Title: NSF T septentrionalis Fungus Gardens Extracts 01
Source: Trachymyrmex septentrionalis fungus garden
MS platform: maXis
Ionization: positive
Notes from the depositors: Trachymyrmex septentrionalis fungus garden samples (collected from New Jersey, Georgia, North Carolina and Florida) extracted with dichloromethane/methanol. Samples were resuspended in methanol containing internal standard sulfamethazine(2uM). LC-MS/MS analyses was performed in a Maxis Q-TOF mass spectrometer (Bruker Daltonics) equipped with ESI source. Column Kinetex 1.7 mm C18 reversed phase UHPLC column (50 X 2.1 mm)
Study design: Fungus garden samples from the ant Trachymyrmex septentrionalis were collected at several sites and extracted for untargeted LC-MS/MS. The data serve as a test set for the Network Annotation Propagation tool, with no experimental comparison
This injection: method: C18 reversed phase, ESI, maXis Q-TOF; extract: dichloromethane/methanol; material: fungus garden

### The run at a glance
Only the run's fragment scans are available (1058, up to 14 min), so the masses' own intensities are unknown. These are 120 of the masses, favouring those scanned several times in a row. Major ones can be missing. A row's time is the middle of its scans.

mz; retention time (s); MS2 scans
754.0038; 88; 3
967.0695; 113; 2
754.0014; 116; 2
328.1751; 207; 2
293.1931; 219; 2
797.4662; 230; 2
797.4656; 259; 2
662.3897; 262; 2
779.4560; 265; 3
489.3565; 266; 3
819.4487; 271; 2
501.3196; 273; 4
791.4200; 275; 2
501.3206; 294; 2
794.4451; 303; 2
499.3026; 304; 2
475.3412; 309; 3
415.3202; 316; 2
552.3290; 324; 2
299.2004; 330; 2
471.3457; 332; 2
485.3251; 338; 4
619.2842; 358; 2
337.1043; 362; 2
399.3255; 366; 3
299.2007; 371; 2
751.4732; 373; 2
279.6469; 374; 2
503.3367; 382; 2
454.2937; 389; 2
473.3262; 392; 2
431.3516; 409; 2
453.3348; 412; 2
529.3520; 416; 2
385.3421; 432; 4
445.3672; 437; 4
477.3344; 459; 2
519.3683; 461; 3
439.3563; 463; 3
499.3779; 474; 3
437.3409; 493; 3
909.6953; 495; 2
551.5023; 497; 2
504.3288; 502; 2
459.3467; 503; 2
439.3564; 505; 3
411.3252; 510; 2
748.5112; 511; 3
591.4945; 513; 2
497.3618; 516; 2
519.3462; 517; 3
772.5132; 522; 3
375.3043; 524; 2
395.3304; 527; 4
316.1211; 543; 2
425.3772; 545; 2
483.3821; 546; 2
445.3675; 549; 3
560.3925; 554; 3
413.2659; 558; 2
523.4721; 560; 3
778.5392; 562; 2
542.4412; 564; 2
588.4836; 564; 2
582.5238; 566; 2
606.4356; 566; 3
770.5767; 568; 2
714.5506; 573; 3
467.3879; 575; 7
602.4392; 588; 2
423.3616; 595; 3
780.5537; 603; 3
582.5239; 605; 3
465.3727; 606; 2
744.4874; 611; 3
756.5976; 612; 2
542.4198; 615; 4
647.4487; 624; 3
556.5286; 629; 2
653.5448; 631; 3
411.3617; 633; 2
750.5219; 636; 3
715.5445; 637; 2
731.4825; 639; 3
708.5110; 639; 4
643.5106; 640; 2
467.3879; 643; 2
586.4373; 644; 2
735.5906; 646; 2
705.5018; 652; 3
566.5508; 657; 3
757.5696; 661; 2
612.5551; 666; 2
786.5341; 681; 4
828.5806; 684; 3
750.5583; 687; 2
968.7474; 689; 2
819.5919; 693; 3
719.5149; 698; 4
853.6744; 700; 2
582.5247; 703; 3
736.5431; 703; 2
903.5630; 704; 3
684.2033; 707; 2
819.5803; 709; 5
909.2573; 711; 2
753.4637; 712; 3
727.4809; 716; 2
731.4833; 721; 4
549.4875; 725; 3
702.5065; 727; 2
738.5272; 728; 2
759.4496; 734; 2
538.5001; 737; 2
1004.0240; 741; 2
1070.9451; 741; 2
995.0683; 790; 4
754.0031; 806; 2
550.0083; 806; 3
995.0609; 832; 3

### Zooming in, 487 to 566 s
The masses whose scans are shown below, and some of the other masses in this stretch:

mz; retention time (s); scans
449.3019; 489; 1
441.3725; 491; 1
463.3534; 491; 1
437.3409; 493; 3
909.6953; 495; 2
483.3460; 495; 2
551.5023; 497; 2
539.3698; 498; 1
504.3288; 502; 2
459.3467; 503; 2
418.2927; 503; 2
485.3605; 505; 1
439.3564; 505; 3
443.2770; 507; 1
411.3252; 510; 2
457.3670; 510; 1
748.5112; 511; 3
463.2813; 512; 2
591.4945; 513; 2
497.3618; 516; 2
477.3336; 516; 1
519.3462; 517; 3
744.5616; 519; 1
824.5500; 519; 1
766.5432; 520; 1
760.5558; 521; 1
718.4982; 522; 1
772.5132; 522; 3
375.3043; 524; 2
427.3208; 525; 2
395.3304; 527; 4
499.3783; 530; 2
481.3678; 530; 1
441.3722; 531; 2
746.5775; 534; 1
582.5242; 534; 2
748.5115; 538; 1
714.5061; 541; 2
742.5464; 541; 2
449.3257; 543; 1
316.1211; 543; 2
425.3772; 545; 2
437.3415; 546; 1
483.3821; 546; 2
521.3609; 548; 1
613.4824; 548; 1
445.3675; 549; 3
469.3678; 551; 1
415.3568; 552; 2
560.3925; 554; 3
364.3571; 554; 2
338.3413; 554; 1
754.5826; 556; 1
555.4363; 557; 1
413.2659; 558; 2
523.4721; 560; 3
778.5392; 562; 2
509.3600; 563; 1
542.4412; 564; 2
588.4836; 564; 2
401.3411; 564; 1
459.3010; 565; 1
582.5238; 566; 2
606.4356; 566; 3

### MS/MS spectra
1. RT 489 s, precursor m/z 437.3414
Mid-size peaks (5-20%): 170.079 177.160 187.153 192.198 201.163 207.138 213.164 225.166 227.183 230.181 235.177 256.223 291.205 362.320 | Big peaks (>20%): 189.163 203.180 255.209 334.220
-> Composition C30H45O2+; not identified further. Some main peaks are unassigned, so the spectrum may be mixed.

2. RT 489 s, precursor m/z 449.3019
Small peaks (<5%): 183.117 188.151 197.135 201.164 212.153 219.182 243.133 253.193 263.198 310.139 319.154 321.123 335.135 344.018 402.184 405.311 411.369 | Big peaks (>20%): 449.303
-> Composition C28H42NaO3+; not identified further. Another ion of the same compound would help confirm this.

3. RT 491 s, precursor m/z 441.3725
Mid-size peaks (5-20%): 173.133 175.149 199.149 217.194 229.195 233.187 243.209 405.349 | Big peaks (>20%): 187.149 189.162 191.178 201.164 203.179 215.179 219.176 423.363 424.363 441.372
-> Composition C30H49O2+; not identified further. Estimated probability 1.00.
Peaks:
  441.372 C30H49O2+ (precursor)
  423.363 C30H47O+ (H2O lost)
  405.349 C30H45+ (2 H2O lost)
  243.209 C18H27+
  229.195 C17H25+
  217.194 C16H25+
  215.179 C16H23+
  203.179 C15H23+
  201.164 C15H21+
  191.178 C14H23+
  173.133 C13H17+

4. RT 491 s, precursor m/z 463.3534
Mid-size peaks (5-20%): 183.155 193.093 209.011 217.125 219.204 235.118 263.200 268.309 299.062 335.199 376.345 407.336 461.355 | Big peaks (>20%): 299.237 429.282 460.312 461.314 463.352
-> Composition C30H48NaO2+; not identified further. Another ion of the same compound would help confirm this. Some main peaks are unassigned, so the spectrum may be mixed.

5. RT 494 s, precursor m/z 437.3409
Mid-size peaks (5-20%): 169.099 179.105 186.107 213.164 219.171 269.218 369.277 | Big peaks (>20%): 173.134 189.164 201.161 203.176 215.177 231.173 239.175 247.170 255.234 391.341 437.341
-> Composition C30H45O2+; not identified further.

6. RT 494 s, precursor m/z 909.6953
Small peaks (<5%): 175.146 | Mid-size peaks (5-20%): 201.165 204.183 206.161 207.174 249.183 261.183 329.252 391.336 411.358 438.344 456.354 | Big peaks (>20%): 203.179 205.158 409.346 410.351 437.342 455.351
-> Composition C60H93O6+; not identified further. Estimated probability 0.95.
Peaks:
  455.351 C30H47O3+
  437.342 C30H45O2+
  409.346 C29H45O+
  391.336 C29H43+
  261.183 C17H25O2+
  207.174 C14H23O+
  205.158 C14H21O+
  203.179 C15H23+

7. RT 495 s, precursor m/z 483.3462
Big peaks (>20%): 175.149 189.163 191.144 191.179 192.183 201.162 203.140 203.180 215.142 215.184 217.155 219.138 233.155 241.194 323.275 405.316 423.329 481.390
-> Composition C31H47O4+; not identified further.

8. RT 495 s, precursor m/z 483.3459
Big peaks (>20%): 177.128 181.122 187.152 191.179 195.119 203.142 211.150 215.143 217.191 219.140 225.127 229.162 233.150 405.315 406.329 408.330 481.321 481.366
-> Composition C31H47O4+; not identified further. Some main peaks are unassigned, so the spectrum may be mixed.

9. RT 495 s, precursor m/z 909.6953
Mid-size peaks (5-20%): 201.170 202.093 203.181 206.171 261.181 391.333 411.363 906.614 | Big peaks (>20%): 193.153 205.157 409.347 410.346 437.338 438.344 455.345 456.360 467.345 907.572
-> Composition C60H93O6+; not identified further. A better scan would help confirm this.

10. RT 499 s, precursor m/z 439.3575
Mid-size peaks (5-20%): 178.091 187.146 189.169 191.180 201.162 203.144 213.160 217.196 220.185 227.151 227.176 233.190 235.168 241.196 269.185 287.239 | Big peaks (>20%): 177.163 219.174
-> Ion formula probably C30H47O2+.

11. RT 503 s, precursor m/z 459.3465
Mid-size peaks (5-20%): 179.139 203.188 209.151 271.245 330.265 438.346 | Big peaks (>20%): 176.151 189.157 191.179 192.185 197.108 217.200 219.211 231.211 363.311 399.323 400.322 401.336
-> Composition C29H47O4+; not identified further. Some main peaks are unassigned, so the spectrum may be mixed.

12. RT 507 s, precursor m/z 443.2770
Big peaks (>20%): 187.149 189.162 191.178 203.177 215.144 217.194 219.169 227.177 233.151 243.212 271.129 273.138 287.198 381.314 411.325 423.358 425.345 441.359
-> Ion formula probably C25H40NaO5+.

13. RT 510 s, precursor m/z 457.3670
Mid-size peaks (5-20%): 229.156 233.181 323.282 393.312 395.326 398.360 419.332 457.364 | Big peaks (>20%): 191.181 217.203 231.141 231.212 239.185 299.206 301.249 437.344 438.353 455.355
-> Ion formula probably C30H49O3+. Some main peaks are unassigned, so the spectrum may be mixed.

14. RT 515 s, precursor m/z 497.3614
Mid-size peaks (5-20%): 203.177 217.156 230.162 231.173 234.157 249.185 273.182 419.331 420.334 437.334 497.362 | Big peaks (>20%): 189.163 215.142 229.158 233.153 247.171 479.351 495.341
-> Composition C32H49O4+; not identified further. Estimated probability 1.00.
Peaks:
  497.362 C32H49O4+ (precursor)
  479.351 C32H47O3+ (H2O lost)
  419.331 C30H43O+ (C2H6O3 lost)
  249.185 C16H25O2+
  233.153 C15H21O2+
  231.173 C16H23O+
  229.158 C16H21O+
  215.142 C15H19O+
  189.163 C14H21+

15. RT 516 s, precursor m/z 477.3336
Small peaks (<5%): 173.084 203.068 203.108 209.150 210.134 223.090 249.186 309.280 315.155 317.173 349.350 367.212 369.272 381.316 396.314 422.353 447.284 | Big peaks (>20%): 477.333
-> Ion formula probably C30H46NaO3+. Another ion of the same compound would help confirm this.

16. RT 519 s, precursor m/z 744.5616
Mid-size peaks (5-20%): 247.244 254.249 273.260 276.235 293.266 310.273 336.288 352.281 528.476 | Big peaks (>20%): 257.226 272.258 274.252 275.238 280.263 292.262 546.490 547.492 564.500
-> Likely the lipid HexCer 35:2;O4 (C41H77NO10, [M+H]+). Estimated probability 0.90.
Peaks:
  564.500 C35H66NO4+
  546.490 C35H64NO3+
  336.288 C21H38NO2+
  310.273 C19H36NO2+
  292.262 C19H34NO+
  280.263 C18H34NO+
  274.252 C19H32N+
  272.258 C16H34NO2+
  257.226 C19H29+
  254.249 C16H32NO+

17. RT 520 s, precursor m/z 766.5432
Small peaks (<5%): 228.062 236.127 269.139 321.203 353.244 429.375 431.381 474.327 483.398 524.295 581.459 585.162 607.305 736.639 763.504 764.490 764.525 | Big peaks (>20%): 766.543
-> Comes out with scan 16, and together they fit one molecule, C41H77NO10, as [M+H]+ there and [M+Na]+ here. So this ion is probably C41H77NNaO10+.

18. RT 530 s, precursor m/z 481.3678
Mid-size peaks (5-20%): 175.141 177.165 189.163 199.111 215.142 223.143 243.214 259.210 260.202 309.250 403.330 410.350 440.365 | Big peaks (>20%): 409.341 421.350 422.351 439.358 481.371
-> Ion formula probably C32H49O3+. Another ion of the same compound would help confirm this.

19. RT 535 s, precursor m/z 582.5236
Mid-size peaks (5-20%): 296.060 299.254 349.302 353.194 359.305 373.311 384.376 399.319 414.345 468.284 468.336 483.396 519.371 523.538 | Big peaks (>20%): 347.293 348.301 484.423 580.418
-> Ranked ion formulas (unconfirmed): C39H68NO2+, score 0.18.

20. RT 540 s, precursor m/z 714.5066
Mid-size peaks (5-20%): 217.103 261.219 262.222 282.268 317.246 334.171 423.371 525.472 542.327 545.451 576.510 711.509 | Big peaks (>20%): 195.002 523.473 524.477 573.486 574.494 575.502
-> [M+H]+ of PE 34:3, C39H72NO8P (rule-based lipid annotation). Sum composition; the individual chains are not resolved.
Peaks:
  575.502 C37H67O4+
  574.494 C33H69NO4P+
  573.486 C37H65O4+
  523.473 C33H63O4+
  317.246 C21H33O2+

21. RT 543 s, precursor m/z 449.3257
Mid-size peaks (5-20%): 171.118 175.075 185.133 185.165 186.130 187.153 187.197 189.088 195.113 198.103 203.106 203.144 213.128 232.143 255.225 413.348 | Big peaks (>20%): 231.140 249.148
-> Ion formula probably C27H45O5+. Some main peaks are unassigned, so the spectrum may be mixed.

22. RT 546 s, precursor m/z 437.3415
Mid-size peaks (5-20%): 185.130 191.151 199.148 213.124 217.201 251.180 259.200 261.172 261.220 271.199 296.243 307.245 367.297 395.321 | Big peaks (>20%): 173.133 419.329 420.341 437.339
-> Ion formula probably C30H45O2+.

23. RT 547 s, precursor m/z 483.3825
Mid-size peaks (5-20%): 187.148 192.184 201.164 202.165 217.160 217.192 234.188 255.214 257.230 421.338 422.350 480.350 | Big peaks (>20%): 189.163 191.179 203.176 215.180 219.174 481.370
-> Composition C32H51O3+; not identified further. Estimated probability 0.99.
Peaks:
  219.174 C15H23O+
  215.180 C16H23+
  201.164 C15H21+
  191.179 C14H23+
  189.163 C14H21+
  187.148 C14H19+

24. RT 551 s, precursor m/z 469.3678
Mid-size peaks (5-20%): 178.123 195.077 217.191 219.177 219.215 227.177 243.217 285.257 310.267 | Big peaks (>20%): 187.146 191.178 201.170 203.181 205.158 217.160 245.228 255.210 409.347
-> Ion formula probably C31H49O3+.

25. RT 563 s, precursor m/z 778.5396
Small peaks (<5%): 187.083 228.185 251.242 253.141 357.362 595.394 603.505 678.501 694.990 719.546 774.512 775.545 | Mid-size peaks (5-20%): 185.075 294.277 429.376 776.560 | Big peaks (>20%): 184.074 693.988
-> PC 36:6, C44H76NO8P, [M+H]+; phosphatidylcholine by its class-specific fragments. Sum composition; the individual chains are not resolved.

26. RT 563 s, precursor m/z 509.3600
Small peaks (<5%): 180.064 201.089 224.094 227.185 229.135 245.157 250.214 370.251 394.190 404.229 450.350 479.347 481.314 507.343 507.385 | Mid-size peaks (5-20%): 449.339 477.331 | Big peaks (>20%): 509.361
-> Ion formula probably C31H50NaO4+.

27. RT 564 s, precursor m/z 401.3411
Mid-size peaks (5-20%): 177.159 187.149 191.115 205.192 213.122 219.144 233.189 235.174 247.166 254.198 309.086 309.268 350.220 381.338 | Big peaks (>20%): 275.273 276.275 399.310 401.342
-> Ion formula probably C27H45O2+.

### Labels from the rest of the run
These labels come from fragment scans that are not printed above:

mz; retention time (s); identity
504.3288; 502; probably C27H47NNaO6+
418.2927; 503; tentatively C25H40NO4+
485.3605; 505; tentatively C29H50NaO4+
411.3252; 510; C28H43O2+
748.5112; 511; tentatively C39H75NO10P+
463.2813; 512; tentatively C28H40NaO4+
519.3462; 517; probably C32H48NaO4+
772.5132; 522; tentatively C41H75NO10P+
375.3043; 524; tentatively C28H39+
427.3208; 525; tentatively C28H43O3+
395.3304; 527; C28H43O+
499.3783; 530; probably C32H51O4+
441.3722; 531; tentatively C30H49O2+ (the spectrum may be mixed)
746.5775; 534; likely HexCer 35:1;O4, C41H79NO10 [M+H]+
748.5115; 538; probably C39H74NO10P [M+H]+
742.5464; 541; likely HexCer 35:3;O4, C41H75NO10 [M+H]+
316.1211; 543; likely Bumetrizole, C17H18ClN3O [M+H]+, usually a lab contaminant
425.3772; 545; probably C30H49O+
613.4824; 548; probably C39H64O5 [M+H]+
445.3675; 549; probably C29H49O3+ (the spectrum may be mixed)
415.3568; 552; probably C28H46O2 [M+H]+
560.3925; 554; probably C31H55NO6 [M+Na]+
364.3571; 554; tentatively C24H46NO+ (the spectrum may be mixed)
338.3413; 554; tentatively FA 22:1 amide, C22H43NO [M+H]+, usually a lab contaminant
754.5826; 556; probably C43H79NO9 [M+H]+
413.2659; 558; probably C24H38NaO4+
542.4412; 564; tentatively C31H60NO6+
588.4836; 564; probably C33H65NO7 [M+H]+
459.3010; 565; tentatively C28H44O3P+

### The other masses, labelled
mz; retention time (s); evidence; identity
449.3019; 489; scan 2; probably C28H42NaO3+
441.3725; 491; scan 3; C30H49O2+
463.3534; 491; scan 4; probably C30H48NaO2+ (the spectrum may be mixed)
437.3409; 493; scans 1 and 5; probably C30H45O2+ (the spectrum may be mixed)
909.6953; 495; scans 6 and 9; C60H93O6+
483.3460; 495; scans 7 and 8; probably C31H47O4+
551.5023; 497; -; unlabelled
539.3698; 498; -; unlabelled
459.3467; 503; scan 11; probably C29H47O4+ (the spectrum may be mixed)
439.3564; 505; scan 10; tentatively C30H47O2+
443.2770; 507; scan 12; tentatively C25H40NaO5+
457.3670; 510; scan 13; tentatively C30H49O3+ (the spectrum may be mixed)
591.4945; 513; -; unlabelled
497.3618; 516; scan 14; C32H49O4+
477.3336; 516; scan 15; tentatively C30H46NaO3+
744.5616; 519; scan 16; likely HexCer 35:2;O4, C41H77NO10 [M+H]+
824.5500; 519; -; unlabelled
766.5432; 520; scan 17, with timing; probably [M+Na]+ of the molecule that gives 744.5616 (likely HexCer 35:2;O4)
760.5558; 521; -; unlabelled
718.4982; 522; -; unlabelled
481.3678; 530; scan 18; tentatively C32H49O3+
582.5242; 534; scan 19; unlabelled
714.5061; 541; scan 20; PE 34:3, C39H72NO8P [M+H]+
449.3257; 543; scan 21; tentatively C27H45O5+ (the spectrum may be mixed)
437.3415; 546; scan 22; tentatively C30H45O2+
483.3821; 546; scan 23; C32H51O3+
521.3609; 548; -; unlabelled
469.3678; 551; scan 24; tentatively C31H49O3+
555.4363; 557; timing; probably [M+NH4]+ of the molecule that gives 560.3925 (C31H55NO6)
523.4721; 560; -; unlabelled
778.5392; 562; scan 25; PC 36:6, C44H76NO8P [M+H]+
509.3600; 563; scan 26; tentatively C31H50NaO4+
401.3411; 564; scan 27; tentatively C27H45O2+
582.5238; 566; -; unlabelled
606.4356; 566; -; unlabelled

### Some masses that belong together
- At 519 s, 2 masses probably come from one molecule, likely HexCer 35:2;O4 (C41H77NO10): 744.5616 [M+H]+ and 766.5432 [M+Na]+.
- At 554 s, 2 masses probably come from one molecule, C31H55NO6: 560.3925 [M+Na]+ and 555.4363 [M+NH4]+.